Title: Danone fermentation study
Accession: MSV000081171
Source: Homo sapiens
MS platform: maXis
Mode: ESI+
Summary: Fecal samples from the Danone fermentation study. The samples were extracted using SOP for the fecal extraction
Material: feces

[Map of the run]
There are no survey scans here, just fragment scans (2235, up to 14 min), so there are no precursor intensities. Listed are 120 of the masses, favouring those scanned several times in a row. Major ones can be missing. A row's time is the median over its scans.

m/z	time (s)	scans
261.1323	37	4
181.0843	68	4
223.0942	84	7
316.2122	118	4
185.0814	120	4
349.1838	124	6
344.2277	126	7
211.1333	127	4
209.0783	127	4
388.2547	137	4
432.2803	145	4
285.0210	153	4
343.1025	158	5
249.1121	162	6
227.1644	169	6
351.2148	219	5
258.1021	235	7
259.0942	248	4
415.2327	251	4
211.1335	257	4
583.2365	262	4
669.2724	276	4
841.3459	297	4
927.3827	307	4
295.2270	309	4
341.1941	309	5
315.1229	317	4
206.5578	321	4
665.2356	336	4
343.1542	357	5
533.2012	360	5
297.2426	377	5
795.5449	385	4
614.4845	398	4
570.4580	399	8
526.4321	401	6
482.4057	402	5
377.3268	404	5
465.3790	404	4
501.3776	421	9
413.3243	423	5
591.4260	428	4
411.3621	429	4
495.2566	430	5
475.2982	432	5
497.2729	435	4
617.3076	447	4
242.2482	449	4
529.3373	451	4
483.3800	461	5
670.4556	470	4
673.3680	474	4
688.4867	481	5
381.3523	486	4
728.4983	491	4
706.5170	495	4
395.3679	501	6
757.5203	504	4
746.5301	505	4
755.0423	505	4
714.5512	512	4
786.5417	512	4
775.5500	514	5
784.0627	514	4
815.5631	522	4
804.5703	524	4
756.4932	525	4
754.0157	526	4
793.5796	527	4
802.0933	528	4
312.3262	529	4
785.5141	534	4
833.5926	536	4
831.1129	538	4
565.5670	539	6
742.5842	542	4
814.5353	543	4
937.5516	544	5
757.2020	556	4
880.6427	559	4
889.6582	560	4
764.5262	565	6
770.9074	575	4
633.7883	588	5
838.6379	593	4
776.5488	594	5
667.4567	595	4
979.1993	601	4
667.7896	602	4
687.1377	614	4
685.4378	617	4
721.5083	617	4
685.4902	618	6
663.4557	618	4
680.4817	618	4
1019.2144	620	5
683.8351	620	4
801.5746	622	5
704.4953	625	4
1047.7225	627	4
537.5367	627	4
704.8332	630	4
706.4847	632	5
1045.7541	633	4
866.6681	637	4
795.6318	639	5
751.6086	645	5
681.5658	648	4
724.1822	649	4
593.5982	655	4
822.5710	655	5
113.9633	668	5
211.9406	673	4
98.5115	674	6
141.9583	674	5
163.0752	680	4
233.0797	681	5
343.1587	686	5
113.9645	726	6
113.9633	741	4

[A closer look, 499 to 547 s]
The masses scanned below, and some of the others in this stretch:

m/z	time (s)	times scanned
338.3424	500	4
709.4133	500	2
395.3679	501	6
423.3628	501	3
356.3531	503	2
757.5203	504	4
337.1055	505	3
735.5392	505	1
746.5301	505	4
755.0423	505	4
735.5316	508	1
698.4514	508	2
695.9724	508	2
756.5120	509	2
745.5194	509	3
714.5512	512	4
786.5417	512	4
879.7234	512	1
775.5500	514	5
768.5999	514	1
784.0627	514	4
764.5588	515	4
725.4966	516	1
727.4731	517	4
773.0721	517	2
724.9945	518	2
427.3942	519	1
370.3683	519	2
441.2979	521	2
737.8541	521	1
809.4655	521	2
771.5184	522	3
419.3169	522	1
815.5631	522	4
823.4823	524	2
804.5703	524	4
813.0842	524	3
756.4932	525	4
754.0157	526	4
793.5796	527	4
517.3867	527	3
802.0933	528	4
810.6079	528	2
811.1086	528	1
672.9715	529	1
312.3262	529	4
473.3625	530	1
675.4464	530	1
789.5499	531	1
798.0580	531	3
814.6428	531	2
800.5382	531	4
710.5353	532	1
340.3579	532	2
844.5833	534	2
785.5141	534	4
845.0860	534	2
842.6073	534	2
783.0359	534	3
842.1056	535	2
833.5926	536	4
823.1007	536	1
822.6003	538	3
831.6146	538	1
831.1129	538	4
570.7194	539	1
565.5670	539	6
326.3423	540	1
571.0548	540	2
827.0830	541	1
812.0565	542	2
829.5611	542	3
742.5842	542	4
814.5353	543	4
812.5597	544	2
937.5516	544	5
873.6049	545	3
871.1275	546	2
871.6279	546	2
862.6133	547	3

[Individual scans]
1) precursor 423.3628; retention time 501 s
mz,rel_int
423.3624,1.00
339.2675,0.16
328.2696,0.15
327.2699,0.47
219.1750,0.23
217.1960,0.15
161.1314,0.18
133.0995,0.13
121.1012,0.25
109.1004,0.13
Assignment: Likely formula C30H46O ([M+H]+, ion C30H47O+). (p = 0.83).
Annotated peaks:
  423.3624 = precursor
  339.2675 = C24H35O+
  219.1750 = C15H23O+
  217.1960 = C16H25+
  161.1314 = C12H17+
  121.1012 = C9H13+
  109.1004 = C8H13+

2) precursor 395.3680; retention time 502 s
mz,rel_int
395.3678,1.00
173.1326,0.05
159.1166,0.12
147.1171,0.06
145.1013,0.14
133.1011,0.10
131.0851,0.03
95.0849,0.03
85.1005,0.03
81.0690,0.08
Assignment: Tentative composition C29H47+. (p = 0.88). Class: Steroids and steroid derivatives.
Annotated peaks:
  395.3678 = precursor
  173.1326 = C13H17+
  159.1166 = C12H15+
  147.1171 = C11H15+
  145.1013 = C11H13+
  133.1011 = C10H13+
  131.0851 = C10H11+
  95.0849 = C7H11+
  85.1005 = C6H13+
  81.0690 = C6H9+
Candidates, with the chance of each:
  Ikshusterol, CCC(CCC(C)C1CCC2C3C(O)C=C4CC(O)CCC4(C)C3CCC12C)C(C)C as [M+H-2H2O]+: 19%
  Stigmast-4-ene-3,6-diol, CCC(CCC(C)C1CCC2C3CC(O)C4=CC(O)CCC4(C)C3CCC12C)C(C)C as [M+H-2H2O]+: 4%
  CCC(CCC(C)C1CCC2C3C=CC4=CC=CCC4(C)C3CCC12C)C(C)C as [M+H]+: 4%
  not listed: 73%

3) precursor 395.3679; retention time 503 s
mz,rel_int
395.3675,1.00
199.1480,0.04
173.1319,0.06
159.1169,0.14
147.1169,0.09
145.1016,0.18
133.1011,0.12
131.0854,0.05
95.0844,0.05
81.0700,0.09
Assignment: Tentative composition C29H47+. (p = 0.88).
Annotated peaks:
  395.3675 = precursor
  199.1480 = C15H19+
  173.1319 = C13H17+
  159.1169 = C12H15+
  147.1169 = C11H15+
  145.1016 = C11H13+
  133.1011 = C10H13+
  131.0854 = C10H11+
  81.0700 = C6H9+
Candidates, with the chance of each:
  Ikshusterol, CCC(CCC(C)C1CCC2C3C(O)C=C4CC(O)CCC4(C)C3CCC12C)C(C)C as [M+H-2H2O]+: 19%
  Stigmast-4-ene-3,6-diol, CCC(CCC(C)C1CCC2C3CC(O)C4=CC(O)CCC4(C)C3CCC12C)C(C)C as [M+H-2H2O]+: 4%
  CCC(CCC(C)C1CCC2C3C=CC4=CC=CCC4(C)C3CCC12C)C(C)C as [M+H]+: 4%
  not listed: 73%

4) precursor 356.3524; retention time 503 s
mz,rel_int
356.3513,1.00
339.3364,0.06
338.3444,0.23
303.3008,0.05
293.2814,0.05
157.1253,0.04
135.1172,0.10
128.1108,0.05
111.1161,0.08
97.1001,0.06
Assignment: Tentative composition C22H46NO2+.

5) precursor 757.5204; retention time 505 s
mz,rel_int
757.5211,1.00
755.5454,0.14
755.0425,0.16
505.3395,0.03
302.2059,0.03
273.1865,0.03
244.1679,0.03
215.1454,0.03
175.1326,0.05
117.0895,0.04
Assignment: Tentative composition C41H75NO9P+. The selected precursor is its M+1 isotope peak.

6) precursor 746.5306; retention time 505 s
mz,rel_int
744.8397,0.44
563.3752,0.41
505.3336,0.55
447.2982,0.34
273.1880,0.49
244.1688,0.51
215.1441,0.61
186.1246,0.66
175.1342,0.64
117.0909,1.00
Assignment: Low-mass fragments fit 117.0909 C6H13O2+. No confident formula. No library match.

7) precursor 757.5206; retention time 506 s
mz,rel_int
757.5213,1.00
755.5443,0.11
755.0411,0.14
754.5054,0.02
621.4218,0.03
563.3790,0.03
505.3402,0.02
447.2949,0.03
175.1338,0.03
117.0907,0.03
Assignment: Tentative composition C41H75NO9P+. The selected precursor is its M+1 isotope peak.

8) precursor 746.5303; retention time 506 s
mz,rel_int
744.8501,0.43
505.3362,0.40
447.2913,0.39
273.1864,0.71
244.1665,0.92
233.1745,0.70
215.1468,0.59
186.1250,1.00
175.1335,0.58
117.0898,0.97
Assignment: No confident formula. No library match.

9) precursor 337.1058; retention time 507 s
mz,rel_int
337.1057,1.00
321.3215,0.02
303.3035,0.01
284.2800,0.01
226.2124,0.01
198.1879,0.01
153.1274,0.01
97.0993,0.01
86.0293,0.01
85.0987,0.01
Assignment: Tentative composition C18H18NaO5+. This scan alone may not settle the call.

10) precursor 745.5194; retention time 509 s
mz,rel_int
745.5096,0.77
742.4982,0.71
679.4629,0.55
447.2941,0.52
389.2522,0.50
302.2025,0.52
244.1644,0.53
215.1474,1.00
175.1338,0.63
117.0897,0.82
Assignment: No confident formula. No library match.

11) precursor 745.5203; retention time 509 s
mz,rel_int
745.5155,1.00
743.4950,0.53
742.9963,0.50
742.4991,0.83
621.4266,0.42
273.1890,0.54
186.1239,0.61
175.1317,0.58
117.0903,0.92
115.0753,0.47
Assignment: Low-mass fragments fit 115.0753 C6H11O2+. No confident formula. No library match.

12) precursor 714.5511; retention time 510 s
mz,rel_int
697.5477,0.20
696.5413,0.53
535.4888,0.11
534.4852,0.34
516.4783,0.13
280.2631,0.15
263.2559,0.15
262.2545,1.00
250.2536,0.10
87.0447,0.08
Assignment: Ion formula C40H76NO9+; adduct and structure open. (p = 1.00). Class: Sphingolipids.
Annotated peaks:
  696.5413 = C40H74NO8+
  534.4852 = C34H64NO3+
  516.4783 = C34H62NO2+
  280.2631 = C18H34NO+
  250.2536 = C17H32N+
  87.0447 = C4H7O2+

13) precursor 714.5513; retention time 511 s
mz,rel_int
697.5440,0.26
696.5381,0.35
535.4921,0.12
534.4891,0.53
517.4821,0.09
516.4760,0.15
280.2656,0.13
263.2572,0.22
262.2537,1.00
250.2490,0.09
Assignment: A weak lead: HexCer 34:2;O3, C40H75NO9, [M+H]+. (p = 0.59).
Annotated peaks:
  697.5440 = C40H75NO8+•
  696.5381 = C40H74NO8+
  534.4891 = C34H64NO3+
  517.4821 = C31H65O5+
  516.4760 = C34H62NO2+
  262.2537 = C18H32N+

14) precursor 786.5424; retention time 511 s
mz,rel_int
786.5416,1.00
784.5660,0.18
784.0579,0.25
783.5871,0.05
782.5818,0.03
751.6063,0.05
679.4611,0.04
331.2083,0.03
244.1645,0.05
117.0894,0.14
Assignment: Tentative composition C46H77NO7P+. This scan alone may not settle the call.

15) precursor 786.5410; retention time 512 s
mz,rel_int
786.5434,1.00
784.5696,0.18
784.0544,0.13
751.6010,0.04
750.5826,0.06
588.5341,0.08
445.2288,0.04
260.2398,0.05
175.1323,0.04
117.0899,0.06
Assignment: Tentative composition C46H77NO7P+. This scan alone may not settle the call.

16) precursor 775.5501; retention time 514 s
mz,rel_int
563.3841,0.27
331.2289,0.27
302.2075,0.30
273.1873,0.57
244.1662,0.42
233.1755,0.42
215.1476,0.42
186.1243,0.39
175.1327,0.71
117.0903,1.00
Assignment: No confident formula. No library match.

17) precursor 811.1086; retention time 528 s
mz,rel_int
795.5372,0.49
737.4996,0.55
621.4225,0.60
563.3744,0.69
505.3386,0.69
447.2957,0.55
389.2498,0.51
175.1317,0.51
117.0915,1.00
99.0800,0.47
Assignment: Low-mass fragments fit 117.0915 C6H13O2+. No confident formula. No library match.

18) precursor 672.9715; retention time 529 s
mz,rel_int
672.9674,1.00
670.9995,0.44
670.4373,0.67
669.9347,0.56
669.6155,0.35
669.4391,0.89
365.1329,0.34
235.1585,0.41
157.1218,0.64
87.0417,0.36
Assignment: No confident formula. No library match.

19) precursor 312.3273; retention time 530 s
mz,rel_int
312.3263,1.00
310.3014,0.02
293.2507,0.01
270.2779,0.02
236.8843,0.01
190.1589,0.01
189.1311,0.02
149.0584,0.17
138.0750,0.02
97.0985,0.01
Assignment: Tentative composition C20H42NO+. This scan alone may not settle the call.

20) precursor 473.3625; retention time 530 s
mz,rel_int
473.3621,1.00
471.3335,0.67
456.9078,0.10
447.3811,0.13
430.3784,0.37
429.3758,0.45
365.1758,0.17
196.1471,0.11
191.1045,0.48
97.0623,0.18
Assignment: Tentative composition C30H49O4+. Much of the strong signal is not assigned to this ion.

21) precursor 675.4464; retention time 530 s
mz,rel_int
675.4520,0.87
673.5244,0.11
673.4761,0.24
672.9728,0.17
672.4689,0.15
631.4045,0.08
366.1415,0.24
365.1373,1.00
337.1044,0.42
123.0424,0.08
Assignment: No confident formula. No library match.

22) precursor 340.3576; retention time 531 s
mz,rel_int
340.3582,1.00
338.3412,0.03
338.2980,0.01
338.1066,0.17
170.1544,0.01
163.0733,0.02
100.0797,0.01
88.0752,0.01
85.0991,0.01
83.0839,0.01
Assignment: Tentative composition C22H46NO+.

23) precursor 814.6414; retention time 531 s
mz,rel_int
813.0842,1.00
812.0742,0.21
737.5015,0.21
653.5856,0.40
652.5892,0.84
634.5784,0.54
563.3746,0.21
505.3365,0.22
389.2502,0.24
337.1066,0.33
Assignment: Tentative composition C46H88NO10+.

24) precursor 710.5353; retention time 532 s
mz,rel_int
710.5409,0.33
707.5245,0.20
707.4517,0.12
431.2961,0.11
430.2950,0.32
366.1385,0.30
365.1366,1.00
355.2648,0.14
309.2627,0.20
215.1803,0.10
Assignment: Tentative composition C44H72NO6+. (p = 0.84).
Annotated peaks:
  710.5409 = precursor
  430.2950 = C26H40NO4+
  365.1366 = C22H21O5+
  215.1803 = C16H23+

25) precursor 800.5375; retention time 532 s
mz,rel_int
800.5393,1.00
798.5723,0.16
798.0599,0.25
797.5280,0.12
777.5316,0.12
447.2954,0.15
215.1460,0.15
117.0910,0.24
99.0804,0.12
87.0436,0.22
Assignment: Low-mass fragments fit 117.0910 C6H13O2+, 87.0436 C4H7O2+. No confident formula. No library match.

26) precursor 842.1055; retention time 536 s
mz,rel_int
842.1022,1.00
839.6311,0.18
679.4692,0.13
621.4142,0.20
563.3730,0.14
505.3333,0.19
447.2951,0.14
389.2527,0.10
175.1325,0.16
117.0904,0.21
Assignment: No confident formula. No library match.

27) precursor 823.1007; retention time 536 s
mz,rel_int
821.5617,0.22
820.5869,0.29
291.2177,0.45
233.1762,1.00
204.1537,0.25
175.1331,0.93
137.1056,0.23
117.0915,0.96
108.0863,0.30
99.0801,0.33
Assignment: Low-mass fragments fit 117.0915 C6H13O2+. No confident formula. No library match.

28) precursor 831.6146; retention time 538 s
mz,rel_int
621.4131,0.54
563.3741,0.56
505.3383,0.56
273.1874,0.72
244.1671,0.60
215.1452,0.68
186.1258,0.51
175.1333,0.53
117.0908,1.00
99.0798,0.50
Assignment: No confident formula. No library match.

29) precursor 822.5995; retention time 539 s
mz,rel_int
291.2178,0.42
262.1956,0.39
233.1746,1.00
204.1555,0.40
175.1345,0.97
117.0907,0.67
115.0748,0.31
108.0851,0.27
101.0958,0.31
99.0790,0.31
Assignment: No confident formula. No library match.

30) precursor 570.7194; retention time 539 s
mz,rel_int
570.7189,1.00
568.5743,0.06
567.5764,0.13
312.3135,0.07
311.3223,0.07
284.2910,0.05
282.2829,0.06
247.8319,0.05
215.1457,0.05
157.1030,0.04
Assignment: No confident formula. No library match.

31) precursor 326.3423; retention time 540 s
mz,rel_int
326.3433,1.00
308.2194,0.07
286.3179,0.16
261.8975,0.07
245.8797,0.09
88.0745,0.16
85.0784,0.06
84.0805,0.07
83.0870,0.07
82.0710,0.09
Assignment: Tentative composition C21H44NO+. This scan alone may not settle the call.

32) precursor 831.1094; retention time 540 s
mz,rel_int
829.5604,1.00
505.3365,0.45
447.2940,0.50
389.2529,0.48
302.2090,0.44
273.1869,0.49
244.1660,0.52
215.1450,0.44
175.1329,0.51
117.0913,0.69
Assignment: Low-mass fragments fit 117.0913 C6H13O2+. No confident formula. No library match.

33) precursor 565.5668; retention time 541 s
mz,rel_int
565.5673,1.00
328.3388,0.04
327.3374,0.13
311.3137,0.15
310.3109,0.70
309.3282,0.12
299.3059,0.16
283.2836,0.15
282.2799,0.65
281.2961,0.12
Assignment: [M+H]+ of C36H72N2O2; probably N-[2-(hexadecanoylamino)ethyl]octadecanamide, CCCCCCCCCCCCCCCCCC(=O)NCCNC(=O)CCCCCCCCCCCCCCC or a near isomer. (p = 0.73).
Annotated peaks:
  565.5673 = precursor
  327.3374 = C20H43N2O+
  310.3109 = C20H40NO+
  299.3059 = C18H39N2O+
  282.2799 = C18H36NO+
  281.2961 = C18H37N2+

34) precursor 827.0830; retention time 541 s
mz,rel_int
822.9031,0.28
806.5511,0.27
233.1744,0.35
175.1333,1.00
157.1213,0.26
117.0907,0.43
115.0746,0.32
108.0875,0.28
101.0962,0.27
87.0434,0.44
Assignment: Low-mass fragments fit 101.0962 C6H13O+, 87.0434 C4H7O2+. No confident formula. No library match.

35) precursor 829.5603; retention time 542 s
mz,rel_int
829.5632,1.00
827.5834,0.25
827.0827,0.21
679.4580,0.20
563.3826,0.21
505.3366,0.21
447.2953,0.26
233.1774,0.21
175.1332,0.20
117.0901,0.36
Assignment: No confident formula. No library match.

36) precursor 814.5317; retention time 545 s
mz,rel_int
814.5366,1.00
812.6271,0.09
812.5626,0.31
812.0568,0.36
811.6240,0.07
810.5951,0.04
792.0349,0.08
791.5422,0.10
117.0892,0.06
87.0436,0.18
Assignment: Low-mass fragments fit 87.0436 C4H7O2+. No confident formula. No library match.

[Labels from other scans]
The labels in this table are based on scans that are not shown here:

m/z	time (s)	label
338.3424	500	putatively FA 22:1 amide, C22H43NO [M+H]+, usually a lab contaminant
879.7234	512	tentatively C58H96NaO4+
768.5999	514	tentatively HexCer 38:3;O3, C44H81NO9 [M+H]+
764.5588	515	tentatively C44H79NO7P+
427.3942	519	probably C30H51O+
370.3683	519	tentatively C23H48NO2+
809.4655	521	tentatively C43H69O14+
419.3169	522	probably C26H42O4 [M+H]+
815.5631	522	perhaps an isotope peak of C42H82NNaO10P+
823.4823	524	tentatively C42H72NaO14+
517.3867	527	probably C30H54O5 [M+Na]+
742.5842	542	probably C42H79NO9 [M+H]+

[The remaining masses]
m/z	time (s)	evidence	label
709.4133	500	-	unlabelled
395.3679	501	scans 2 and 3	tentatively C29H47+
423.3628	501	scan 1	probably C30H46O [M+H]+
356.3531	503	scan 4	tentatively C22H46NO2+
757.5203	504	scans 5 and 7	perhaps an isotope peak of C41H75NO9P+
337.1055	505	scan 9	tentatively C18H18NaO5+
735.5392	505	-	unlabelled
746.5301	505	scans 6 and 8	unlabelled
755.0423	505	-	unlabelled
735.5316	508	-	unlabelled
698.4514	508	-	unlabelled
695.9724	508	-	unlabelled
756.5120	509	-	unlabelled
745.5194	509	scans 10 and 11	unlabelled
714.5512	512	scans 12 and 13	tentatively HexCer 34:2;O3, C40H75NO9 [M+H]+
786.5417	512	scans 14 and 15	tentatively C46H77NO7P+
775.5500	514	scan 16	unlabelled
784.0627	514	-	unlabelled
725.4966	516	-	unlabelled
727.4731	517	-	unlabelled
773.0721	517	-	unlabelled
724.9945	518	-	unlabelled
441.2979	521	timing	probably [M+Na]+ of the molecule that gives 419.3169 (C26H42O4)
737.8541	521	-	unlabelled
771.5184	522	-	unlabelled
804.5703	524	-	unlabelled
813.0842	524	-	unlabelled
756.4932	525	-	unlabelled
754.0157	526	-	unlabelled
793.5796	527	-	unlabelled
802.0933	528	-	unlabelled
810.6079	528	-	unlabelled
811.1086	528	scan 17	unlabelled
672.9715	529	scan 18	unlabelled
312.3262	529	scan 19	tentatively C20H42NO+
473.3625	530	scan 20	tentatively C30H49O4+ (the spectrum may be mixed)
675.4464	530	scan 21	unlabelled
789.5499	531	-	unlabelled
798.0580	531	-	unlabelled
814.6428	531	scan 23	tentatively C46H88NO10+
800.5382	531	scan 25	unlabelled
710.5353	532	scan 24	tentatively C44H72NO6+
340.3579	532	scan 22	tentatively C22H46NO+
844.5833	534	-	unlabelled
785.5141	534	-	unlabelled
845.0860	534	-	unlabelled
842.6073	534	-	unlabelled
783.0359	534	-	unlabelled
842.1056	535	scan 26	unlabelled
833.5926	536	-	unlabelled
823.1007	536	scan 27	unlabelled
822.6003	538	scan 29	unlabelled
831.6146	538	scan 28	unlabelled
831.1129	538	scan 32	unlabelled
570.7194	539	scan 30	unlabelled
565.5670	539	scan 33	likely N-[2-(hexadecanoylamino)ethyl]octadecanamide or an isomer, C36H72N2O2 [M+H]+, usually a lab contaminant
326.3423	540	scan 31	tentatively C21H44NO+
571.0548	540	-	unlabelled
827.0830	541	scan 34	unlabelled
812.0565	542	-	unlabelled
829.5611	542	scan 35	unlabelled
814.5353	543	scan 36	unlabelled
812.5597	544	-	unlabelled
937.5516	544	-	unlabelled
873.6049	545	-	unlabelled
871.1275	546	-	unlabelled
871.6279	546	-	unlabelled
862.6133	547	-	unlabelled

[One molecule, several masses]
- At 522 s, 2 masses probably come from one molecule, C26H42O4: 419.3169 [M+H]+ and 441.2979 [M+Na]+.